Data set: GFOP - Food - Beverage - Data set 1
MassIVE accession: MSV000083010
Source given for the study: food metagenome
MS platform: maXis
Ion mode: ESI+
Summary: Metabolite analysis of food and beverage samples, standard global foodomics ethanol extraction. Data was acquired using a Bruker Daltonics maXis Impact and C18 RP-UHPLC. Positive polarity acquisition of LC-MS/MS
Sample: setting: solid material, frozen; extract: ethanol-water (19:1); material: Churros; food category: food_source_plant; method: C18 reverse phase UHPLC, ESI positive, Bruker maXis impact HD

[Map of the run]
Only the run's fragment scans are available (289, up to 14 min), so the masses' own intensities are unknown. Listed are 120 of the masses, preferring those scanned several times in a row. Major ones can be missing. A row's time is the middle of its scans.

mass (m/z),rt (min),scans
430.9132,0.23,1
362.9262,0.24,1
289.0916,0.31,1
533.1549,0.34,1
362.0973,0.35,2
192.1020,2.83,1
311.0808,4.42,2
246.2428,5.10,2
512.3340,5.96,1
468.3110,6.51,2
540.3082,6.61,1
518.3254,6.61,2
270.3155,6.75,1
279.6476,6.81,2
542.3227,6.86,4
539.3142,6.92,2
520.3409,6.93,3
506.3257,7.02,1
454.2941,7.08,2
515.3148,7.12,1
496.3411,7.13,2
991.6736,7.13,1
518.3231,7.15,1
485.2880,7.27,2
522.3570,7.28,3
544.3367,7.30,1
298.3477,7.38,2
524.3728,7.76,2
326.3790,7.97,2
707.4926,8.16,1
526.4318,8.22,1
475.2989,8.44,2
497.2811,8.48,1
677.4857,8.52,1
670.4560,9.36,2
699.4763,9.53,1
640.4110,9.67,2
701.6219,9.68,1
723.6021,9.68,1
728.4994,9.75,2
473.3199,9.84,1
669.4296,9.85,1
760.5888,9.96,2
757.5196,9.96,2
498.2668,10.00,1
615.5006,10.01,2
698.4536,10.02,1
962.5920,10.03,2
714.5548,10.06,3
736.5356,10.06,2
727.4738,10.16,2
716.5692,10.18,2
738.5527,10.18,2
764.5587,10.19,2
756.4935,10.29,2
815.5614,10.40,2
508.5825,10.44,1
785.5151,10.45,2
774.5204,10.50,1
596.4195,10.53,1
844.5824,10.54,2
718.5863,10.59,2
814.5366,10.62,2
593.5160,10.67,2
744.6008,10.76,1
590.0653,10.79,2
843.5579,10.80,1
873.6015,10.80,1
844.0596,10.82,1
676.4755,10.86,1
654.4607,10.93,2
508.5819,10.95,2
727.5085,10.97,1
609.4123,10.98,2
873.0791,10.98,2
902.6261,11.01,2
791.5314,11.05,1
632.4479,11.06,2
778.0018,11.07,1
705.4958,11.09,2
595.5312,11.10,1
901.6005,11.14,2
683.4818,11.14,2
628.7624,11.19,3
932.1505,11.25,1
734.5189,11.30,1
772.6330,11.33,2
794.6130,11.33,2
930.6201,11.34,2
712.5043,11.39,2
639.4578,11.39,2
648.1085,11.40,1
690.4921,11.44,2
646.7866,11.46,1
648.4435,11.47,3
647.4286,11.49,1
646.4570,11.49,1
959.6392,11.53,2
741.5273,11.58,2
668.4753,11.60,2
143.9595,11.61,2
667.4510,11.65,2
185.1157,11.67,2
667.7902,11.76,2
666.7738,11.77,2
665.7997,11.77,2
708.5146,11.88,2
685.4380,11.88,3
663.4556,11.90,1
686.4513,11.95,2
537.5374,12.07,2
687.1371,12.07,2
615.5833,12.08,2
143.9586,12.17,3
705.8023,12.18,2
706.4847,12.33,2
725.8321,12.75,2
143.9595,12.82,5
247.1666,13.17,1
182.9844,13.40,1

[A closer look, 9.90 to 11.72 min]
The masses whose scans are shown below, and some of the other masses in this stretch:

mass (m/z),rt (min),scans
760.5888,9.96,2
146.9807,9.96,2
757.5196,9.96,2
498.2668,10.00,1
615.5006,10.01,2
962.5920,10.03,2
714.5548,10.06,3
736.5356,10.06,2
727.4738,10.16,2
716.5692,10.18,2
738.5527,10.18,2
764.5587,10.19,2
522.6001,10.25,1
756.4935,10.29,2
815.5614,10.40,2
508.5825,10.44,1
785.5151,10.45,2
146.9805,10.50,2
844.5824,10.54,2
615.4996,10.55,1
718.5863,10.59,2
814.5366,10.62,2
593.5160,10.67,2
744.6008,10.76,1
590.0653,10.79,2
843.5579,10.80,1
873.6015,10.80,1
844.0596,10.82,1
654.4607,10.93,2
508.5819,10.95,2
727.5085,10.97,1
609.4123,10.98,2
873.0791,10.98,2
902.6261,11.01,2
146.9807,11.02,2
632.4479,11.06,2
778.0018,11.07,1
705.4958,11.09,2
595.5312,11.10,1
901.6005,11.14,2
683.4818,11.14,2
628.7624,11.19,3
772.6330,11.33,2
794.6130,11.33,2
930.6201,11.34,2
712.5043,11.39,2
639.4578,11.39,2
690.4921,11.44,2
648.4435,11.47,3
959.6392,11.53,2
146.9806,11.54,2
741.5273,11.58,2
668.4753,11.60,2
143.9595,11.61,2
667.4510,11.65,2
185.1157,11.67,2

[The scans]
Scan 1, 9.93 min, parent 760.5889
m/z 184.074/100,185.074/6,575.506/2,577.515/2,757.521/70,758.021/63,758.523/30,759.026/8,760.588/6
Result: [M+H]+ of PC 34:1, C42H82NO8P (rule-based lipid annotation).
Assigned peaks:
- 184.074 C5H15NO4P+
- 760.588 precursor

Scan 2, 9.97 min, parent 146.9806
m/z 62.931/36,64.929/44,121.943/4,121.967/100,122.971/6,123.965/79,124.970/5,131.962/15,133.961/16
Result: Likely inorganic or metal-containing ion.

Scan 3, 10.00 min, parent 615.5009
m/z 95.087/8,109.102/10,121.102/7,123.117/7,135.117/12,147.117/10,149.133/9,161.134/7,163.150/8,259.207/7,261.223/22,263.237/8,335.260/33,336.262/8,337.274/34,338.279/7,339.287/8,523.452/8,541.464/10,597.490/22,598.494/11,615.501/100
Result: Tentative composition C39H67O5+.
Assigned peaks:
- 109.102 C8H13+
- 121.102 C9H13+
- 123.117 C9H15+
- 135.117 C10H15+
- 147.117 C11H15+
- 149.133 C11H17+
- 161.134 C12H17+
- 163.150 C12H19+
- 259.207 C18H27O+
- 261.223 C18H29O+
- 335.260 C21H35O3+
- 337.274 C21H37O3+
- 523.452 C36H59O2+
- 541.464 C36H61O3+
- 597.490 C39H65O4+
- 615.501 precursor

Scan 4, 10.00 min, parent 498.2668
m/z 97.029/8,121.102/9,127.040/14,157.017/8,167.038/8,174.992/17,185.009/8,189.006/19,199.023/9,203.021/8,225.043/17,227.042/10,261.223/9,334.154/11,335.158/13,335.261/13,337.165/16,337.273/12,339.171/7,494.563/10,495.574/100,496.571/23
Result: Low-mass fragments fit 121.102 C9H13+, 97.029 C5H5O2+.

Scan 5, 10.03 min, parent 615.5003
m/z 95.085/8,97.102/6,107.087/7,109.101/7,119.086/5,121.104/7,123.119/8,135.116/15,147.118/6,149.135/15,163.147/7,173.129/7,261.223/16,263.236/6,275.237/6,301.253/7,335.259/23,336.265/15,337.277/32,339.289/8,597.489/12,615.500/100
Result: Composition C39H67O5+; not identified further. A better scan would help confirm this.

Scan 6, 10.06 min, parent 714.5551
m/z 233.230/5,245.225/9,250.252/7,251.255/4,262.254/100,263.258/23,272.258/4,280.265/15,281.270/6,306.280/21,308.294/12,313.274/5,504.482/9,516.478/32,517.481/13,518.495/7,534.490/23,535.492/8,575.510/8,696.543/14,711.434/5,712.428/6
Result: Tentatively the lipid HexCer 34:2;O3 (C40H75NO9, [M+H]+).
Assigned peaks:
- 262.254 C18H32N+
- 280.265 C18H34NO+
- 306.280 C20H36NO+
- 313.274 C19H37O3+
- 518.495 C34H64NO2+
- 534.490 C34H64NO3+
- 696.543 C40H74NO8+

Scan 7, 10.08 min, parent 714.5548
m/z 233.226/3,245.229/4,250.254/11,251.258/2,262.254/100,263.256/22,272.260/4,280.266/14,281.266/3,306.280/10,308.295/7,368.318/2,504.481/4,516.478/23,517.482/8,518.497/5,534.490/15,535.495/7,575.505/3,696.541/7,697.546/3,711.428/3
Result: Tentatively the lipid HexCer 34:2;O3 (C40H75NO9, [M+H]+).
Assigned peaks:
- 250.254 C17H32N+
- 262.254 C18H32N+
- 272.260 C16H34NO2+
- 280.266 C18H34NO+
- 306.280 C20H36NO+
- 504.481 C33H62NO2+
- 518.497 C34H64NO2+
- 534.490 C34H64NO3+

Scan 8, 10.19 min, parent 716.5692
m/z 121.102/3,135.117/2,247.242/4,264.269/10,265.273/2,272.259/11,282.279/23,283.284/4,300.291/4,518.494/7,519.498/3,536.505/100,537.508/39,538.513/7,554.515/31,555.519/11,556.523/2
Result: Likely formula C40H77NO9 ([M+H]+, ion C40H78NO9+). Likely class: Sphingolipids.
Assigned peaks:
- 247.242 C18H31+
- 264.269 C18H34N+
- 272.259 C16H34NO2+
- 518.494 C34H64NO2+
- 536.505 C34H66NO3+
- 554.515 C34H68NO4+

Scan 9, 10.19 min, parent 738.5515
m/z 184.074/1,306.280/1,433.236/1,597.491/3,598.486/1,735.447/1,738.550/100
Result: Comes out with scan 8, and together they fit one molecule, C40H77NO9, as [M+H]+ there and [M+Na]+ here. Likely the lipid HexCer 34:1;O3 (C40H77NO9, [M+Na]+). Another ion of the same compound would help confirm this.
Assigned peaks:
- 306.280 C20H36NO+
- 597.491 C39H65O4+
- 598.486 C38H64NO4+
- 738.550 precursor

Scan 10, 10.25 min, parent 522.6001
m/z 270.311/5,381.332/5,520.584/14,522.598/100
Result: Composition C36H76N+; not identified further.

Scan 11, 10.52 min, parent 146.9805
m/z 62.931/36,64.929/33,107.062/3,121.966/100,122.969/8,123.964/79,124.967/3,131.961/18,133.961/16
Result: Likely inorganic or metal-containing ion.

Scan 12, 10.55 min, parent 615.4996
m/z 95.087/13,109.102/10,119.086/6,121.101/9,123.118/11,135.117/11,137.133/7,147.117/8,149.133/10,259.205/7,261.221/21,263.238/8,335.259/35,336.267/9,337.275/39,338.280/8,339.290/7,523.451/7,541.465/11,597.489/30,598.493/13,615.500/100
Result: Tentative composition C39H67O5+.
Assigned peaks:
- 95.087 C7H11+
- 109.102 C8H13+
- 119.086 C9H11+
- 121.101 C9H13+
- 123.118 C9H15+
- 135.117 C10H15+
- 137.133 C10H17+
- 147.117 C11H15+
- 149.133 C11H17+
- 263.238 C18H31O+
- 335.259 C21H35O3+
- 336.267 C21H36O3+•
- 337.275 C21H37O3+
- 339.290 C21H39O3+
- 541.465 C36H61O3+
- 597.489 C39H65O4+
- 615.500 precursor

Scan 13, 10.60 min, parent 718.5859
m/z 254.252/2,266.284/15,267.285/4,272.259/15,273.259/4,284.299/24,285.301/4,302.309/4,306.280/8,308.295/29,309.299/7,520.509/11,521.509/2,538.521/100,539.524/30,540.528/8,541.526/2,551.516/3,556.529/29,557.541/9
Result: Likely the lipid HexCer 34:0;O3 (C40H79NO9, [M+H]+).
Assigned peaks:
- 306.280 C20H36NO+
- 308.295 C20H38NO+
- 538.521 C34H68NO3+

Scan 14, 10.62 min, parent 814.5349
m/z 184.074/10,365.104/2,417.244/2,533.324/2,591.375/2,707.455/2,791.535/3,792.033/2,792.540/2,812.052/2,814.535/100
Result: Tentative composition C45H78NNaO8P+. Likely class: Glycerophospholipids. Another ion of the same compound would help confirm this.
Assigned peaks:
- 417.244 C28H33O3+
- 533.324 C25H51NaO8P+
- 814.535 precursor

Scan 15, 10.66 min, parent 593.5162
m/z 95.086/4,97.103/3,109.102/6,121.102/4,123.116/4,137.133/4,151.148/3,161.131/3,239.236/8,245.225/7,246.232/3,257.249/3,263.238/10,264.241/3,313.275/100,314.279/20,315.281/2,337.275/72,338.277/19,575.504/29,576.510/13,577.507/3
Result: Tentative composition C37H69O5+.
Assigned peaks:
- 95.086 C7H11+
- 109.102 C8H13+
- 137.133 C10H17+
- 263.238 C18H31O+
- 313.275 C19H37O3+
- 337.275 C21H37O3+

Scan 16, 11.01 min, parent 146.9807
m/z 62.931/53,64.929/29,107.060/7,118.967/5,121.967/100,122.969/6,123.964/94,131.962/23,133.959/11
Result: Likely inorganic or metal-containing ion.

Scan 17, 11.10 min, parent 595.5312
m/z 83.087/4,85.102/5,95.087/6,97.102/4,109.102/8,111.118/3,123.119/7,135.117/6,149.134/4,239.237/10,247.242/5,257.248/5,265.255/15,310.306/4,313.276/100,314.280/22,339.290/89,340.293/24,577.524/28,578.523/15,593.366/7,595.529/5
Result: Tentative composition C37H71O5+.
Assigned peaks:
- 85.102 C6H13+
- 95.087 C7H11+
- 97.102 C7H13+
- 109.102 C8H13+
- 135.117 C10H15+
- 239.237 C16H31O+
- 257.248 C16H33O2+
- 313.276 C19H37O3+
- 339.290 C21H39O3+
- 577.524 C37H69O4+
- 595.529 precursor

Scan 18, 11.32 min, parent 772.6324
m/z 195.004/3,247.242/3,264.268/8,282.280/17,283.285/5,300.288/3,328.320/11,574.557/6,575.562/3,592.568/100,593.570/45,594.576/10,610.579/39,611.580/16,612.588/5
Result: Likely formula C44H85NO9 ([M+H]+, ion C44H86NO9+). Likely class: Sphingolipids.
Assigned peaks:
- 282.280 C18H36NO+
- 574.557 C38H72NO2+
- 592.568 C38H74NO3+
- 610.579 C38H76NO4+

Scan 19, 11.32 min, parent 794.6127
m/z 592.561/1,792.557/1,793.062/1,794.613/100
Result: Comes out with scan 18, and together they fit one molecule, C44H85NO9, as [M+H]+ there and [M+Na]+ here. So this ion is probably C44H85NNaO9+.

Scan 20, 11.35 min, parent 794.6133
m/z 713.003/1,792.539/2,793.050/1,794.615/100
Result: Elutes with scan 18, and together they fit one molecule, C44H85NO9, as [M+H]+ there and [M+Na]+ here. The ion is then C44H85NNaO9+.

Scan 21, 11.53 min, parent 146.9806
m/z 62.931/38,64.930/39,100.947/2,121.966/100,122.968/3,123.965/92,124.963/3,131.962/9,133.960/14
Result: Likely inorganic or metal-containing ion.

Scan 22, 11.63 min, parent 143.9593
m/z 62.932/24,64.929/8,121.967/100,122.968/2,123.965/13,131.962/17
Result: Likely inorganic or metal-containing ion.

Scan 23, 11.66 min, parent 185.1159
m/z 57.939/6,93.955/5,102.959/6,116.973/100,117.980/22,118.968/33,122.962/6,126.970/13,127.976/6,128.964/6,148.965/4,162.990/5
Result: Likely inorganic or metal-containing ion.

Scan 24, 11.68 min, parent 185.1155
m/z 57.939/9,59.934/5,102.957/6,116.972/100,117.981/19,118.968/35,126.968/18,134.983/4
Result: Likely inorganic or metal-containing ion.

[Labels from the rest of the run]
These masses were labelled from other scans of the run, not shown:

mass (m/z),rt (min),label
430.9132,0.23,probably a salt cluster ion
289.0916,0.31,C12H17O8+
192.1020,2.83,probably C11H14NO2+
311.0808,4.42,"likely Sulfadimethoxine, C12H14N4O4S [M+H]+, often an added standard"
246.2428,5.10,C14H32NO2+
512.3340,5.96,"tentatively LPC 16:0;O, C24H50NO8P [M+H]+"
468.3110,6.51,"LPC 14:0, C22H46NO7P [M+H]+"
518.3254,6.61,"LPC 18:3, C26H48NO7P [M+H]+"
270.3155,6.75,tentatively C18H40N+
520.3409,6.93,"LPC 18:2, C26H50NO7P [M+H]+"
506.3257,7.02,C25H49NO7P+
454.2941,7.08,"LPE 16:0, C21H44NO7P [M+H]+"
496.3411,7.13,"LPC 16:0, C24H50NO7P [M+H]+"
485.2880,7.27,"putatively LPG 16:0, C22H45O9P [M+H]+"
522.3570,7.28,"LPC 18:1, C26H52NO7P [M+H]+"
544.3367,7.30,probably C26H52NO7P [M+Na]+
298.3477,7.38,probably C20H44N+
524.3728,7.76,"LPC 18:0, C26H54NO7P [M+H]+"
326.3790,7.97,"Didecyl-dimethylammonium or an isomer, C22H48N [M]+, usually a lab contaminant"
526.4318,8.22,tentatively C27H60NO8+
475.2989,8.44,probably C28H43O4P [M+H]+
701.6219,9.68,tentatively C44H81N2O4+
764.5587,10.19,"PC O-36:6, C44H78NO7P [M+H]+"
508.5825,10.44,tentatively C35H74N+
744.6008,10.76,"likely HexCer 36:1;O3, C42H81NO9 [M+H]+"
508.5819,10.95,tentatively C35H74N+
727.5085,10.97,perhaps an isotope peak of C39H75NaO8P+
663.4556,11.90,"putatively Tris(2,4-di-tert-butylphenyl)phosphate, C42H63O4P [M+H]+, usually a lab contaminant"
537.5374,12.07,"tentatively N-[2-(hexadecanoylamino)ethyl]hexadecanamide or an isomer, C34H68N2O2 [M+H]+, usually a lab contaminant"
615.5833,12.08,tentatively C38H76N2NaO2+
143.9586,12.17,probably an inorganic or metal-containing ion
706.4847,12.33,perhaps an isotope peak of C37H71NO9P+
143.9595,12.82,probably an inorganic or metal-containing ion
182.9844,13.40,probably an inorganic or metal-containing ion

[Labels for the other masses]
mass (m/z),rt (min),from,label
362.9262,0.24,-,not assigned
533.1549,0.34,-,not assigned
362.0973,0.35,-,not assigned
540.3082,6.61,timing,probably [M+Na]+ of the molecule that gives 518.3254 (LPC 18:3)
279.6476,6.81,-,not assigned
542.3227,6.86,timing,probably [M+Na]+ of the molecule that gives 520.3409 (LPC 18:2)
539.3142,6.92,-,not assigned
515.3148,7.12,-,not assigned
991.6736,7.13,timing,probably [2M+H]+ of the molecule that gives 496.3411 (LPC 16:0)
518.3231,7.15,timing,probably [M+Na]+ of the molecule that gives 496.3411 (LPC 16:0)
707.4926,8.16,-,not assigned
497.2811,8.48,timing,probably [M+Na]+ of the molecule that gives 475.2989 (C28H43O4P)
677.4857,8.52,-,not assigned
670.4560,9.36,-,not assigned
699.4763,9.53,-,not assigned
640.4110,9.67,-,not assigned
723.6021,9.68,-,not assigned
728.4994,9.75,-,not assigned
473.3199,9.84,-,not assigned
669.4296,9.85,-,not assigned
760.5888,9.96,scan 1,"PC 34:1, C42H82NO8P [M+H]+"
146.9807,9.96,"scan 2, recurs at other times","probably an inorganic or metal-containing ion (perhaps background, or a peak's tail)"
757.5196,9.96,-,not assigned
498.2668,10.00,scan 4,not assigned
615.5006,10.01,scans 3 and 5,tentatively C39H67O5+
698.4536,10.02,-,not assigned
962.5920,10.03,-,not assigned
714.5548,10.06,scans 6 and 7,"tentatively HexCer 34:2;O3, C40H75NO9 [M+H]+"
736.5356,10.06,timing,probably [M+Na]+ of the molecule that gives 714.5548 (tentatively HexCer 34:2;O3)
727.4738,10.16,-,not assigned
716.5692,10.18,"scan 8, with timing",probably [M+H]+ of the molecule that gives 738.5527 (likely HexCer 34:1;O3)
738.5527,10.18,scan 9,"likely HexCer 34:1;O3, C40H77NO9 [M+Na]+"
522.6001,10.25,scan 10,probably C36H76N+
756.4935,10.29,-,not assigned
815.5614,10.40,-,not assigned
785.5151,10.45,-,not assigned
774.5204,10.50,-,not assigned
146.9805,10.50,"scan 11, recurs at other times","probably an inorganic or metal-containing ion (perhaps background, or a peak's tail)"
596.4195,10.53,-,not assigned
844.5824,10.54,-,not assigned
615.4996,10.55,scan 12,tentatively C39H67O5+
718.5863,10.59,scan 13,"likely HexCer 34:0;O3, C40H79NO9 [M+H]+"
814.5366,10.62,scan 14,tentatively C45H78NNaO8P+
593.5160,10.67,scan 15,tentatively C37H69O5+
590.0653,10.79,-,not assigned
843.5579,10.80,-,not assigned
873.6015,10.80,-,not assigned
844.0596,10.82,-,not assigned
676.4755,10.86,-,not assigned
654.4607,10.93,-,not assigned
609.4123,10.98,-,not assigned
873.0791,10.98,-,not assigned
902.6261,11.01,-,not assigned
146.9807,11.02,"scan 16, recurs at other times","probably an inorganic or metal-containing ion (perhaps background, or a peak's tail)"
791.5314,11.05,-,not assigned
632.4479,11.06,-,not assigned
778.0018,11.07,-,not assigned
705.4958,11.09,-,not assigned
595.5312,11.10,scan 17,tentatively C37H71O5+
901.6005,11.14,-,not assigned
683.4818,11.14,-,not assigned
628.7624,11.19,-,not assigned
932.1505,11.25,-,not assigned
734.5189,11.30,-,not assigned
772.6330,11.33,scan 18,probably C44H85NO9 [M+H]+
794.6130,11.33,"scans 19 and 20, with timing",probably [M+Na]+ of the molecule that gives 772.6330 (C44H85NO9)
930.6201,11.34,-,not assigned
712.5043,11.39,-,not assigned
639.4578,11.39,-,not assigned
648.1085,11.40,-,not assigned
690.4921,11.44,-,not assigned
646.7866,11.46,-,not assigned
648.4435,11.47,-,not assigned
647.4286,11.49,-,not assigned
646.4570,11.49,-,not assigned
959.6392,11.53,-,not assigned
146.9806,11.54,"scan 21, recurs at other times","probably an inorganic or metal-containing ion (perhaps background, or a peak's tail)"
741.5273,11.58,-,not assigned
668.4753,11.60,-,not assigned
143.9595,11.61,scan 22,probably an inorganic or metal-containing ion
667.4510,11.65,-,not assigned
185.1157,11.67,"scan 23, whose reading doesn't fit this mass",not assigned
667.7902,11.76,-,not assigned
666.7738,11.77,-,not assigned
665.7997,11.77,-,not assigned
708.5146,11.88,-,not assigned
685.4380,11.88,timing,"probably [M+Na]+ of the molecule that gives 663.4556 (putatively Tris(2,4-di-tert-butylphenyl)phosphate), usually a lab contaminant"
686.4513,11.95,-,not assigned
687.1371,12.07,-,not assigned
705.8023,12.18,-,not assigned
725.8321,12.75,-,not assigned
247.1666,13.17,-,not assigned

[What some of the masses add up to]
- At 6.61 min, 2 masses probably come from one molecule, LPC 18:3 (C26H48NO7P): 518.3254 [M+H]+ and 540.3082 [M+Na]+.
- At 6.93 min, 2 masses probably come from one molecule, LPC 18:2 (C26H50NO7P): 520.3409 [M+H]+ and 542.3227 [M+Na]+.
- At 7.13 min, 3 masses probably come from one molecule, LPC 16:0 (C24H50NO7P): 496.3411 [M+H]+, 518.3231 [M+Na]+ and 991.6736 [2M+H]+.
- At 8.44 min, 2 masses probably come from one molecule, C28H43O4P: 475.2989 [M+H]+ and 497.2811 [M+Na]+.
- At 10.06 min, 2 masses probably come from one molecule, tentatively HexCer 34:2;O3 (C40H75NO9): 714.5548 [M+H]+ and 736.5356 [M+Na]+.
- At 10.18 min, 2 masses probably come from one molecule, likely HexCer 34:1;O3 (C40H77NO9): 738.5527 [M+Na]+ and 716.5692 [M+H]+.
- At 11.33 min, 2 masses probably come from one molecule, C44H85NO9: 772.6330 [M+H]+ and 794.6130 [M+Na]+.
- At 11.90 min, 2 masses probably come from one molecule, putatively Tris(2,4-di-tert-butylphenyl)phosphate (C42H63O4P), usually a lab contaminant: 663.4556 [M+H]+ and 685.4380 [M+Na]+.